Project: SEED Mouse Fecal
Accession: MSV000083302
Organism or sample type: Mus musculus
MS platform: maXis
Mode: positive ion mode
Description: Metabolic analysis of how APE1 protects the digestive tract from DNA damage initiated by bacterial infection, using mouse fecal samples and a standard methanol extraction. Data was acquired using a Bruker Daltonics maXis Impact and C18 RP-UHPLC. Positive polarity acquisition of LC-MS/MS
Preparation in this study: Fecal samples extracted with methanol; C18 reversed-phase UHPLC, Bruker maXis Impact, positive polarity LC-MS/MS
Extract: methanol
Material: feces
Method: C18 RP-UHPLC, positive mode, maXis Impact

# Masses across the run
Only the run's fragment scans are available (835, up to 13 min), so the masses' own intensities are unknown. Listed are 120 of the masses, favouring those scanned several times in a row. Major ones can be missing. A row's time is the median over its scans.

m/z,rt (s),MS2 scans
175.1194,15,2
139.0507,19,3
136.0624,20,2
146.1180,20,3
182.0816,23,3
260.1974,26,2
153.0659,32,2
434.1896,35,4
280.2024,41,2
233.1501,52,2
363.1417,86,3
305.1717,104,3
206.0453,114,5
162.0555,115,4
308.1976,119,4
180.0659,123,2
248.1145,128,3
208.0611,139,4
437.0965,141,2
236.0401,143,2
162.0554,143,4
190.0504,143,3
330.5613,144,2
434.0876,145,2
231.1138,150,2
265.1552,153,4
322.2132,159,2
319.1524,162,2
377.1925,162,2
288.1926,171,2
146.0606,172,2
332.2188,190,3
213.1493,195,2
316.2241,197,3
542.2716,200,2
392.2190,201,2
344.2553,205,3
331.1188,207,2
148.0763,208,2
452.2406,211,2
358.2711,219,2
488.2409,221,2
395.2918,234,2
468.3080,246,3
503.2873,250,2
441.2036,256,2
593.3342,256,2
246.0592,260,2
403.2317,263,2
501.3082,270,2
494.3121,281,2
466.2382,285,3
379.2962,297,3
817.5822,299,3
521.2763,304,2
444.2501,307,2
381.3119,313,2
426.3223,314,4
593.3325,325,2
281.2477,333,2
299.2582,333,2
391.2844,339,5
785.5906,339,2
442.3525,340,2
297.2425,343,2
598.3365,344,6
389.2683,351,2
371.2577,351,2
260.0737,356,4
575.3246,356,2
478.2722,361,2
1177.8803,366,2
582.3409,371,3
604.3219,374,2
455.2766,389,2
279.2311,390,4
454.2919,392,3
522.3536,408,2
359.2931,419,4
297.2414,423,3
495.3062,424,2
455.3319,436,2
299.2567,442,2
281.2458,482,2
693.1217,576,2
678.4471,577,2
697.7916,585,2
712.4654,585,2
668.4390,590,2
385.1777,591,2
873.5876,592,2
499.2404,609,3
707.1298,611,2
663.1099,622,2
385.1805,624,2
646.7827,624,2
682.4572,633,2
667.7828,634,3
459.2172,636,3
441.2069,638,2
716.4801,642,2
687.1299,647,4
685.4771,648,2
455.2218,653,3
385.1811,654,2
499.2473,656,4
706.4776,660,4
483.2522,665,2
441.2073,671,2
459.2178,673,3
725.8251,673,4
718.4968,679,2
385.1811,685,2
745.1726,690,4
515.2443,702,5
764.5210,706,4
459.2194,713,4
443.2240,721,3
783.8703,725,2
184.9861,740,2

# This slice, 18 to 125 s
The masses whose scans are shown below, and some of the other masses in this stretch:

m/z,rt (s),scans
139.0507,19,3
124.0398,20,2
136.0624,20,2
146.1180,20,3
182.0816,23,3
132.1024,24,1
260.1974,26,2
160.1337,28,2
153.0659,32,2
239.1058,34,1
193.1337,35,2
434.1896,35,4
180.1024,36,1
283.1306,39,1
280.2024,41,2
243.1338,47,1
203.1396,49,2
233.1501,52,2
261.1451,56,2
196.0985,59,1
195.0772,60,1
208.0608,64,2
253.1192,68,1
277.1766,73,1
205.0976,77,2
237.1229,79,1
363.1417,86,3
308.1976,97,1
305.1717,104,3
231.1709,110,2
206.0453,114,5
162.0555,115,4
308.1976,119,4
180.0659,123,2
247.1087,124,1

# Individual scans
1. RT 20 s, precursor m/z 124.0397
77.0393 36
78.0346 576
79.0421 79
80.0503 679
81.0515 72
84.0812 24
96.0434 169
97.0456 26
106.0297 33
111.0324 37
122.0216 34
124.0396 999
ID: nicotinic acid, C6H5NO2, [M+H]+, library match (level 2). SMILES O=C(O)c1cccnc1 Regioisomers cannot be ruled out by MS2. Class: Organoheterocyclic compounds / Pyridines and derivatives.
Peak assignments:
- m/z 78.0346 C5H4N+ (loss of CH2O2)
- m/z 80.0503 C5H6N+ (loss of CO2)
- m/z 96.0434 C5H6NO+ (loss of CO)
- m/z 106.0297 C6H4NO+ (loss of H2O)
- m/z 124.0396 precursor

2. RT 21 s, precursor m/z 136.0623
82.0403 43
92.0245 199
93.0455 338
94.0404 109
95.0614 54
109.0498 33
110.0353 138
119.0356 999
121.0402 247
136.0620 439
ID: C5H5N5, [M+H]+: Adenine or an isomer (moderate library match). c12ncnc(N)c1nc[nH]2. Class: Organoheterocyclic compounds / Imidazopyrimidines.
Peak assignments:
- m/z 82.0403 C3H4N3+ (loss of C2H2N2)
- m/z 92.0245 C4H2N3+ (loss of CH4N2)
- m/z 94.0404 C4H4N3+ (loss of CH2N2)
- m/z 109.0498 C4H5N4+ (loss of HCN)
- m/z 119.0356 C5H3N4+ (loss of NH3)
- m/z 136.0620 precursor

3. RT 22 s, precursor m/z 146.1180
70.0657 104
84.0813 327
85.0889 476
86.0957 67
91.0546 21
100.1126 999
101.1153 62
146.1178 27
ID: The ion is C7H16NO2+. Class: Carboxylic acids and derivatives.
Peak assignments:
- m/z 70.0657 C4H8N+ (loss of C3H8O2)
- m/z 84.0813 C5H10N+ (loss of C2H6O2)
- m/z 86.0957 C5H12N+ (loss of C2H4O2)
- m/z 100.1126 C6H14N+ (loss of CH2O2)
- m/z 146.1178 precursor

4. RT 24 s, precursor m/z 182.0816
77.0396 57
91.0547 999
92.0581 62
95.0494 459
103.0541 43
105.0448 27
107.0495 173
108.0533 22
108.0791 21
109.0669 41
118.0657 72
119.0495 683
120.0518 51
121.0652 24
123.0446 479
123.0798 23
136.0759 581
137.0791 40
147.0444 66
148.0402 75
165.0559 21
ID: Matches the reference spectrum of Tyrosine. Formula C9H11NO3, ion [M+H]+, structure NC(Cc1ccc(O)cc1)C(=O)O. No standard was run, so an isomer is possible. Class: Organic acids and derivatives > Carboxylic acids and derivatives.
Peak assignments:
- m/z 77.0396 C6H5+ phenyl
- m/z 91.0547 C7H7+ benzyl/tropylium
- m/z 95.0494 C6H7O+ (loss of C3H5NO2)
- m/z 103.0541 C8H7+ (loss of CH5NO3)
- m/z 107.0495 C7H7O+ hydroxybenzyl
- m/z 118.0657 C8H8N+ (loss of CH2O2 + H2O)
- m/z 119.0495 C8H7O+ (loss of CH5NO2)
- m/z 121.0652 C8H9O+ (loss of CH3NO2)
- m/z 123.0446 C7H7O2+ (loss of C2H5NO)
- m/z 136.0759 C8H10NO+ tyrosine immonium
- m/z 147.0444 C9H7O2+ (loss of H2O + NH3)
- m/z 165.0559 C9H9O3+ (loss of NH3)

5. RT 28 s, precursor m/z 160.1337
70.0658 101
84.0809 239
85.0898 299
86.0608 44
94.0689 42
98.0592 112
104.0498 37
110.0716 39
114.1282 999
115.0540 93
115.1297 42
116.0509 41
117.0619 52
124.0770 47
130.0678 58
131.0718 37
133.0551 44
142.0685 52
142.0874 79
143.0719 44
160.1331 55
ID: The ion is C8H18NO2+. Class: Carboxylic acids and derivatives.
Peak assignments:
- m/z 70.0658 C4H8N+ (loss of C4H10O2)
- m/z 84.0809 C5H10N+ (loss of C3H8O2)
- m/z 86.0608 C4H8NO+ (loss of C4H10O)
- m/z 98.0592 C5H8NO+
- m/z 114.1282 C7H16N+ (loss of CH2O2)
- m/z 160.1331 precursor

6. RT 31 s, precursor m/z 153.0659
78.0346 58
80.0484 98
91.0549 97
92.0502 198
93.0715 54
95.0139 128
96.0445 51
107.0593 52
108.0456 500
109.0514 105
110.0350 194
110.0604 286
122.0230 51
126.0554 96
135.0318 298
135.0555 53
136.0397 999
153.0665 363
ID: N1-Methyl-2-pyridone-5-carboxamide, Cn1cc(C(N)=O)ccc1=O; C7H8N2O2, [M+H]+. No standard was run. Class: Pyridines and derivatives.
Possible structures for C7H8N2O2 [M+H]+ (probability):
- N1-Methyl-2-pyridone-5-carboxamide, Cn1cc(C(N)=O)ccc1=O 94%
- not listed 6%
Peak assignments:
- m/z 78.0346 C5H4N+ (loss of C2H5NO2)
- m/z 80.0484 C5H6N+ (loss of C2H3NO2)
- m/z 92.0502 C6H6N+ (loss of CH3NO2)
- m/z 95.0139 C5H3O2+ (loss of C2H6N2)
- m/z 96.0445 C5H6NO+ (loss of C2H3NO)
- m/z 107.0593 C6H7N2+ (loss of CH2O2)
- m/z 108.0456 C6H6NO+ (loss of CH3NO)
- m/z 110.0604 C6H8NO+ (loss of HNCO)
- m/z 122.0230 C6H4NO2+ (loss of CH5N)
- m/z 126.0554 C6H8NO2+ (loss of HCN)
- m/z 135.0555 C7H7N2O+ (loss of H2O)
- m/z 136.0397 C7H6NO2+ (loss of NH3)
- m/z 153.0665 precursor

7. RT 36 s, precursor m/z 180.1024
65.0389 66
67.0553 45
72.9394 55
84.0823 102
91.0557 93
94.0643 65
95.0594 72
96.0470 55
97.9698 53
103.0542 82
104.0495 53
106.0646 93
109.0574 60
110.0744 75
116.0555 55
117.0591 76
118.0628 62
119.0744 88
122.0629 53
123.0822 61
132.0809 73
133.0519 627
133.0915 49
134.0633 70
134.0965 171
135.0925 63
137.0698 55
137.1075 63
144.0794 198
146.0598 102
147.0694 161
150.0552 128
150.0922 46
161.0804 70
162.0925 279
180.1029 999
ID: Likely formula C10H13NO2 ([M+H]+, ion C10H14NO2+).
Possible structures for C10H13NO2 [M+H]+ (probability):
- 2-ethyl-7-hydroxy-6,7-dihydro-5H-indolizin-3-one, CCC1=CC2=CC(O)CCN2C1=O 6%
- 5-(2-ethyl-1-hydroxycyclopropyl)-1H-pyridin-2-one, CCC1CC1(O)c1ccc(=O)[nH]c1 4%
- 8-hydroxy-5-methyl-5,6,7,8-tetrahydro-1H-quinolin-4-one, CC1CCC(O)c2[nH]ccc(=O)c21 3%
- not listed 87%
Peak assignments:
- m/z 65.0389 C5H5+
- m/z 67.0553 C5H7+
- m/z 84.0823 C5H10N+ (loss of C5H4O2)
- m/z 91.0557 C7H7+ (loss of C3H7NO2)
- m/z 94.0643 C6H8N+ (loss of C4H6O2)
- m/z 103.0542 C8H7+ (loss of C2H7NO2)
- m/z 104.0495 C7H6N+ (loss of C3H8O2)
- m/z 106.0646 C7H8N+ (loss of C3H6O2)
- m/z 123.0822 C8H11O+ (loss of C2H3NO)
- m/z 132.0809 C9H10N+ (loss of CH4O2)
- m/z 134.0965 C9H12N+ (loss of CH2O2)
- m/z 144.0794 C10H10N+ (loss of 2 H2O)
- m/z 146.0598 C9H8NO+
- m/z 150.0552 C8H8NO2+ (loss of C2H6)
- m/z 150.0922 C9H12NO+ (loss of CH2O)
- m/z 162.0925 C10H12NO+ (loss of H2O)
- m/z 180.1029 precursor

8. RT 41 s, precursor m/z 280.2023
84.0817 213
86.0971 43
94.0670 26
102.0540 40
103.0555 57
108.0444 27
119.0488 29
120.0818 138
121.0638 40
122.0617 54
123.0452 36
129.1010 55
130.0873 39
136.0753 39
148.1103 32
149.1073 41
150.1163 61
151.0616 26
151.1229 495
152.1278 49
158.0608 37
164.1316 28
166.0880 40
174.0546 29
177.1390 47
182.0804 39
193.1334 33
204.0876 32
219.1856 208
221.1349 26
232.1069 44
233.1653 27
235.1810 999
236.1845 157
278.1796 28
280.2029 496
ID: The ion is C15H26N3O2+. Class: Carboxylic acids and derivatives.
Peak assignments:
- m/z 84.0817 C5H10N+
- m/z 86.0971 C5H12N+
- m/z 102.0540 C4H8NO2+
- m/z 103.0555 C8H7+
- m/z 120.0818 C8H10N+
- m/z 122.0617 C7H8NO+
- m/z 129.1010 C6H13N2O+
- m/z 149.1073 C9H13N2+
- m/z 151.1229 C9H15N2+
- m/z 177.1390 C11H17N2+
- m/z 219.1856 C14H23N2+ (loss of CH3NO2)
- m/z 235.1810 C14H23N2O+ (loss of CH3NO)
- m/z 280.2029 precursor

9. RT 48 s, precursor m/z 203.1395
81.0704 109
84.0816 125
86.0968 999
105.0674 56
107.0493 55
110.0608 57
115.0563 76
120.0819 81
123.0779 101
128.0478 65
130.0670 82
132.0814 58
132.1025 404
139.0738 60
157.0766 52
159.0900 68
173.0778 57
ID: The ion is C9H19N2O3+. Class: Carboxylic acids and derivatives.
Possible structures for C9H18N2O3 [M+H]+ (probability):
- Ala-Ile, CCC(C)C(NC(=O)C(C)N)C(=O)O 12%
- Ala-Leu, CC(C)CC(NC(=O)C(C)N)C(=O)O 6%
- not listed 82%
Peak assignments:
- m/z 81.0704 C6H9+
- m/z 84.0816 C5H10N+
- m/z 86.0968 C5H12N+
- m/z 105.0674 C3H9N2O2+ (loss of C6H10O)
- m/z 107.0493 C7H7O+
- m/z 110.0608 C6H8NO+
- m/z 120.0819 C8H10N+
- m/z 123.0779 C3H11N2O3+ (loss of C6H8)
- m/z 132.0814 C9H10N+
- m/z 132.1025 C6H14NO2+ (loss of C3H5NO)
- m/z 139.0738 C8H11O2+

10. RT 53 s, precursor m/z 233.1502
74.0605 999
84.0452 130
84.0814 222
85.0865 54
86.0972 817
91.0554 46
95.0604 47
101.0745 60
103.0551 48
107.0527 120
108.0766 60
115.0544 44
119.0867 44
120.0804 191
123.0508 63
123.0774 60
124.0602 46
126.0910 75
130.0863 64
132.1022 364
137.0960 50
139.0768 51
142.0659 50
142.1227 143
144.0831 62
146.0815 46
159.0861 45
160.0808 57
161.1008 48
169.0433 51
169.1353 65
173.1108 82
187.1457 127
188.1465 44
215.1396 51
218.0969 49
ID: Likely formula C10H20N2O4 ([M+H]+, ion C10H21N2O4+). Class: Carboxylic acids and derivatives.
Possible structures for C10H20N2O4 [M+H]+ (probability):
- Thr-Ile, CCC(C)C(NC(=O)C(N)C(C)O)C(=O)O 18%
- Threonylleucine, CC(C)CC(NC(=O)C(N)C(C)O)C(=O)O 6%
- not listed 76%
Peak assignments:
- m/z 74.0605 C3H8NO+
- m/z 84.0452 C4H6NO+
- m/z 84.0814 C5H10N+
- m/z 86.0972 C5H12N+
- m/z 91.0554 C7H7+
- m/z 95.0604 C5H7N2+
- m/z 103.0551 C8H7+
- m/z 115.0544 C9H7+
- m/z 119.0867 C9H11+
- m/z 120.0804 C8H10N+
- m/z 123.0774 C3H11N2O3+
- m/z 124.0602 C3H10NO4+
- m/z 126.0910 C7H12NO+
- m/z 130.0863 C6H12NO2+
- m/z 132.1022 C6H14NO2+
- m/z 137.0960 C9H13O+
- m/z 139.0768 C8H11O2+
- m/z 142.1227 C8H16NO+ (loss of C2H5NO3)
- m/z 146.0815 C6H12NO3+ (loss of C4H9NO)
- m/z 169.1353 C9H17N2O+ (loss of CH2O2 + H2O)
- m/z 187.1457 C9H19N2O2+ (loss of CH2O2)
- m/z 215.1396 C10H19N2O3+ (loss of H2O)

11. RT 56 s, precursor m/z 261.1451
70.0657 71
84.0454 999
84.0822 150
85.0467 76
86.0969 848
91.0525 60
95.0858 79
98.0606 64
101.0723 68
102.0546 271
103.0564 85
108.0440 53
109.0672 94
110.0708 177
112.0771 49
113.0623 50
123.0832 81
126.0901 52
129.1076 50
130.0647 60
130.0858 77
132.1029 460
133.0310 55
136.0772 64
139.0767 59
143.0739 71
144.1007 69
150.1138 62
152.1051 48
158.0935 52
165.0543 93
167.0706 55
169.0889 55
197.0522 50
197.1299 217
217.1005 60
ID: Likely formula C11H20N2O5 ([M+H]+, ion C11H21N2O5+). Class: Carboxylic acids and derivatives.
Possible structures for C11H20N2O5 [M+H]+ (probability):
- Glu-Leu, CC(C)CC(NC(=O)C(N)CCC(=O)O)C(=O)O 7%
- glutamylisoleucine, CCC(C)C(NC(=O)C(N)CCC(=O)O)C(=O)O 4%
- not listed 89%
Peak assignments:
- m/z 70.0657 C4H8N+
- m/z 84.0454 C4H6NO+
- m/z 84.0822 C5H10N+
- m/z 86.0969 C5H12N+
- m/z 91.0525 C7H7+
- m/z 95.0858 C7H11+
- m/z 98.0606 C5H8NO+
- m/z 101.0723 C4H9N2O+
- m/z 102.0546 C4H8NO2+
- m/z 108.0440 C6H6NO+
- m/z 126.0901 C7H12NO+
- m/z 130.0647 C9H8N+
- m/z 130.0858 C6H12NO2+
- m/z 132.1029 C6H14NO2+
- m/z 136.0772 C8H10NO+
- m/z 139.0767 C8H11O2+
- m/z 144.1007 C7H14NO2+
- m/z 150.1138 C6H16NO3+
- m/z 165.0543 C9H9O3+
- m/z 167.0706 C9H11O3+
- m/z 197.1299 C10H17N2O2+ (loss of CH2O2 + H2O)

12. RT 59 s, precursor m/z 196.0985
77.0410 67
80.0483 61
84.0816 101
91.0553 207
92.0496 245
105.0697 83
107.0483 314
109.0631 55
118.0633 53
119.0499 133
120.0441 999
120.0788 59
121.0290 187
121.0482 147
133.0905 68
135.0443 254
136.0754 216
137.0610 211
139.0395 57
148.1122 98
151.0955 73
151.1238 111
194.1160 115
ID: Tentative composition C10H14NO3+.
Peak assignments:
- m/z 80.0483 C5H6N+
- m/z 84.0816 C5H10N+
- m/z 91.0553 C7H7+
- m/z 92.0496 C6H6N+
- m/z 105.0697 C8H9+ (loss of C2H5NO3)
- m/z 107.0483 C7H7O+ (loss of C3H7NO2)
- m/z 109.0631 C7H9O+ (loss of C3H5NO2)
- m/z 119.0499 C8H7O+ (loss of C2H7NO2)
- m/z 120.0441 C7H6NO+ (loss of C3H8O2)
- m/z 121.0290 C7H5O2+ (loss of C3H9NO)
- m/z 135.0443 C8H7O2+ (loss of C2H7NO)
- m/z 136.0754 C8H10NO+ (loss of C2H4O2)
- m/z 137.0610 C8H9O2+ (loss of C2H5NO)
- m/z 139.0395 C7H7O3+ (loss of C3H7N)

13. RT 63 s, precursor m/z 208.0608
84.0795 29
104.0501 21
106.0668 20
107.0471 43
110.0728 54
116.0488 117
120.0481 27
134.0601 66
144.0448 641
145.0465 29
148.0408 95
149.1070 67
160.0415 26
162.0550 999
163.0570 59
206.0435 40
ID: Likely formula C10H9NO4 ([M+H]+, ion C10H10NO4+). Class: Indoles and derivatives.
Possible structures for C10H9NO4 [M+H]+ (probability):
- 2-(7-hydroxy-2-oxo-1,3-dihydroindol-3-yl)acetic acid, O=C(O)CC1C(=O)Nc2c(O)cccc21 14%
- 2-(6-hydroxy-2-oxo-1,3-dihydroindol-3-yl)acetic acid, O=C(O)CC1C(=O)Nc2cc(O)ccc21 5%
- 2-(5-hydroxy-2-oxo-1,3-dihydroindol-3-yl)acetic acid, O=C(O)CC1C(=O)Nc2ccc(O)cc21 (in silico) 3%
- not listed 78%
Peak assignments:
- m/z 116.0488 C8H6N+ (loss of C2H4O4)
- m/z 134.0601 C8H8NO+ (loss of C2H2O3)
- m/z 144.0448 C9H6NO+ (loss of CH2O2 + H2O)
- m/z 148.0408 C8H6NO2+ (loss of C2H4O2)
- m/z 162.0550 C9H8NO2+ (loss of CH2O2)

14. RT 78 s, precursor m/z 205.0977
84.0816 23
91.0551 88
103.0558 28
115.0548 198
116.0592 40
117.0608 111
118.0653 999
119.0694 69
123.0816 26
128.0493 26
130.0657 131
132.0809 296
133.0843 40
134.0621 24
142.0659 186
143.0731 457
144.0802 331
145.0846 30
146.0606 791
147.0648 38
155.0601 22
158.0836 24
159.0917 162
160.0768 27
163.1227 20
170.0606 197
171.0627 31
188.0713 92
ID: Neutral formula C11H12N2O2 ([M+H]+); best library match Tryptophan, SMILES NC(Cc1c[nH]c2ccccc12)C(=O)O. Belongs to Organoheterocyclic compounds / Indoles and derivatives.
Peak assignments:
- m/z 91.0551 C7H7+
- m/z 115.0548 C9H7+ (loss of C2H6N2O2)
- m/z 118.0653 C8H8N+ (loss of C3H5NO2)
- m/z 130.0657 C9H8N+ indolylmethyl (quinolinium)
- m/z 132.0809 C9H10N+ (loss of C2H3NO2)
- m/z 142.0659 C10H8N+ (loss of CH5NO2)
- m/z 144.0802 C10H10N+ (loss of CH3NO2)
- m/z 146.0606 C9H8NO+ (loss of C2H5NO)
- m/z 159.0917 C10H11N2+ tryptophan immonium
- m/z 170.0606 C11H8NO+ (loss of H2O + NH3)
- m/z 188.0713 C11H10NO2+ (loss of NH3)

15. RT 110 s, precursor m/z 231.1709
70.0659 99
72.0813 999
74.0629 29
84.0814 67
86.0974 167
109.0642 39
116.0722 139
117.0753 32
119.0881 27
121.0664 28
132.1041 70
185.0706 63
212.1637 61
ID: Likely formula C11H22N2O3 ([M+H]+, ion C11H23N2O3+). Class: Carboxylic acids and derivatives.
Peak assignments:
- m/z 70.0659 C4H8N+
- m/z 72.0813 C4H10N+
- m/z 84.0814 C5H10N+
- m/z 86.0974 C5H12N+
- m/z 116.0722 C5H10NO2+

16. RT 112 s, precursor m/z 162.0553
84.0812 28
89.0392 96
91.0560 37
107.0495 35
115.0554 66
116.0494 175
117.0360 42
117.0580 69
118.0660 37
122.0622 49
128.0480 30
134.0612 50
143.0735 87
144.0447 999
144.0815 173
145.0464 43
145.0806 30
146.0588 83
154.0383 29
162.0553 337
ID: Likely formula C9H7NO2 ([M+H]+, ion C9H8NO2+).
Possible structures for C9H7NO2 [M+H]+ (probability):
- 2,4-Quinolinediol, Oc1cc(O)c2ccccc2n1 13%
- 2,8-Quinolinediol, O=c1ccc2cccc(O)c2[nH]1 6%
- quinoline-2,6-diol, Oc1ccc2nc(O)ccc2c1 4%
- 7-hydroxy-1H-quinolin-2-one, O=c1ccc2ccc(O)cc2[nH]1 4%
- not listed 73%
Peak assignments:
- m/z 89.0392 C7H5+ (loss of C2H3NO2)
- m/z 116.0494 C8H6N+ (loss of CH2O2)
- m/z 134.0612 C8H8NO+ (loss of CO)
- m/z 144.0447 C9H6NO+ (loss of H2O)
- m/z 162.0553 precursor

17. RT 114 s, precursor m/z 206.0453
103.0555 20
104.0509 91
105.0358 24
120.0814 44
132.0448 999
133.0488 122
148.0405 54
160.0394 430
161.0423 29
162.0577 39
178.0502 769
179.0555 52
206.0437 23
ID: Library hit: xanthurenic acid; C10H7NO4; [M+H]+; c1(C(=O)O)cc(O)c2cccc(O)c2n1. (Organoheterocyclic compounds / Quinolines and derivatives).
Peak assignments:
- m/z 104.0509 C7H6N+
- m/z 132.0448 C8H6NO+ (loss of C2H2O3)
- m/z 160.0394 C9H6NO2+ (loss of CH2O2)
- m/z 178.0502 C9H8NO3+ (loss of CO)
- m/z 206.0437 precursor

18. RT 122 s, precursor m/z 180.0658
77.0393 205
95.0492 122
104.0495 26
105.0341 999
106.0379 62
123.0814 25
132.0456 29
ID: The ion is C9H10NO3+. Class: Benzene and substituted derivatives.
Peak assignments:
- m/z 77.0393 C6H5+
- m/z 95.0492 C6H7O+ (loss of C3H3NO2)
- m/z 105.0341 C7H5O+ (loss of C2H5NO2)

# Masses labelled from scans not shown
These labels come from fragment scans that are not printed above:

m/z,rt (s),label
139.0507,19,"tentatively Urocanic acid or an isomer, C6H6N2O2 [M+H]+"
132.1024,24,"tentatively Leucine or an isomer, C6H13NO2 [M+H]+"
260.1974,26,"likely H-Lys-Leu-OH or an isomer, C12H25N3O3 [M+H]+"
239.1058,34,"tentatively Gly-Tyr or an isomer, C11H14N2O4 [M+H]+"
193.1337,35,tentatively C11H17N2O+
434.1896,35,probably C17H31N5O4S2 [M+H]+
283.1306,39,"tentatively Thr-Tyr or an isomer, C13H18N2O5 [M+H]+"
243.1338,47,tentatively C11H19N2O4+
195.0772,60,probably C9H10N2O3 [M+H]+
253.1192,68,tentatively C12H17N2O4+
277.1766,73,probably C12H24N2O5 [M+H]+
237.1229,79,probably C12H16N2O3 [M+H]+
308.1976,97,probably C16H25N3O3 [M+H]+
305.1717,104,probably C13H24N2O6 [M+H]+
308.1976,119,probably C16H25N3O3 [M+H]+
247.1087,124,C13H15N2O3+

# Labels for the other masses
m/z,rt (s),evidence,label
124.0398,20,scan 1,"putatively nicotinic acid, C6H5NO2 [M+H]+"
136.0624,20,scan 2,"tentatively Adenine or an isomer, C5H5N5 [M+H]+"
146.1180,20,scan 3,C7H16NO2+
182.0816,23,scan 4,"putatively Tyrosine, C9H11NO3 [M+H]+"
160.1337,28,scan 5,C8H18NO2+
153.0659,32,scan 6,"N1-Methyl-2-pyridone-5-carboxamide, C7H8N2O2 [M+H]+"
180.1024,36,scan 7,probably C10H13NO2 [M+H]+
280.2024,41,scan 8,C15H26N3O2+
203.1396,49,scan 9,C9H19N2O3+
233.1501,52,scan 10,probably C10H20N2O4 [M+H]+
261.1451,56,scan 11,probably C11H20N2O5 [M+H]+
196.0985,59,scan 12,tentatively C10H14NO3+
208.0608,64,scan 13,probably C10H9NO4 [M+H]+
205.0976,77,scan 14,"putatively Tryptophan, C11H12N2O2 [M+H]+"
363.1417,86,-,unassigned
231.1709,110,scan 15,probably C11H22N2O3 [M+H]+
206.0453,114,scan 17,"putatively xanthurenic acid, C10H7NO4 [M+H]+"
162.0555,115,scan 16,probably C9H7NO2 [M+H]+
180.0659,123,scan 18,C9H10NO3+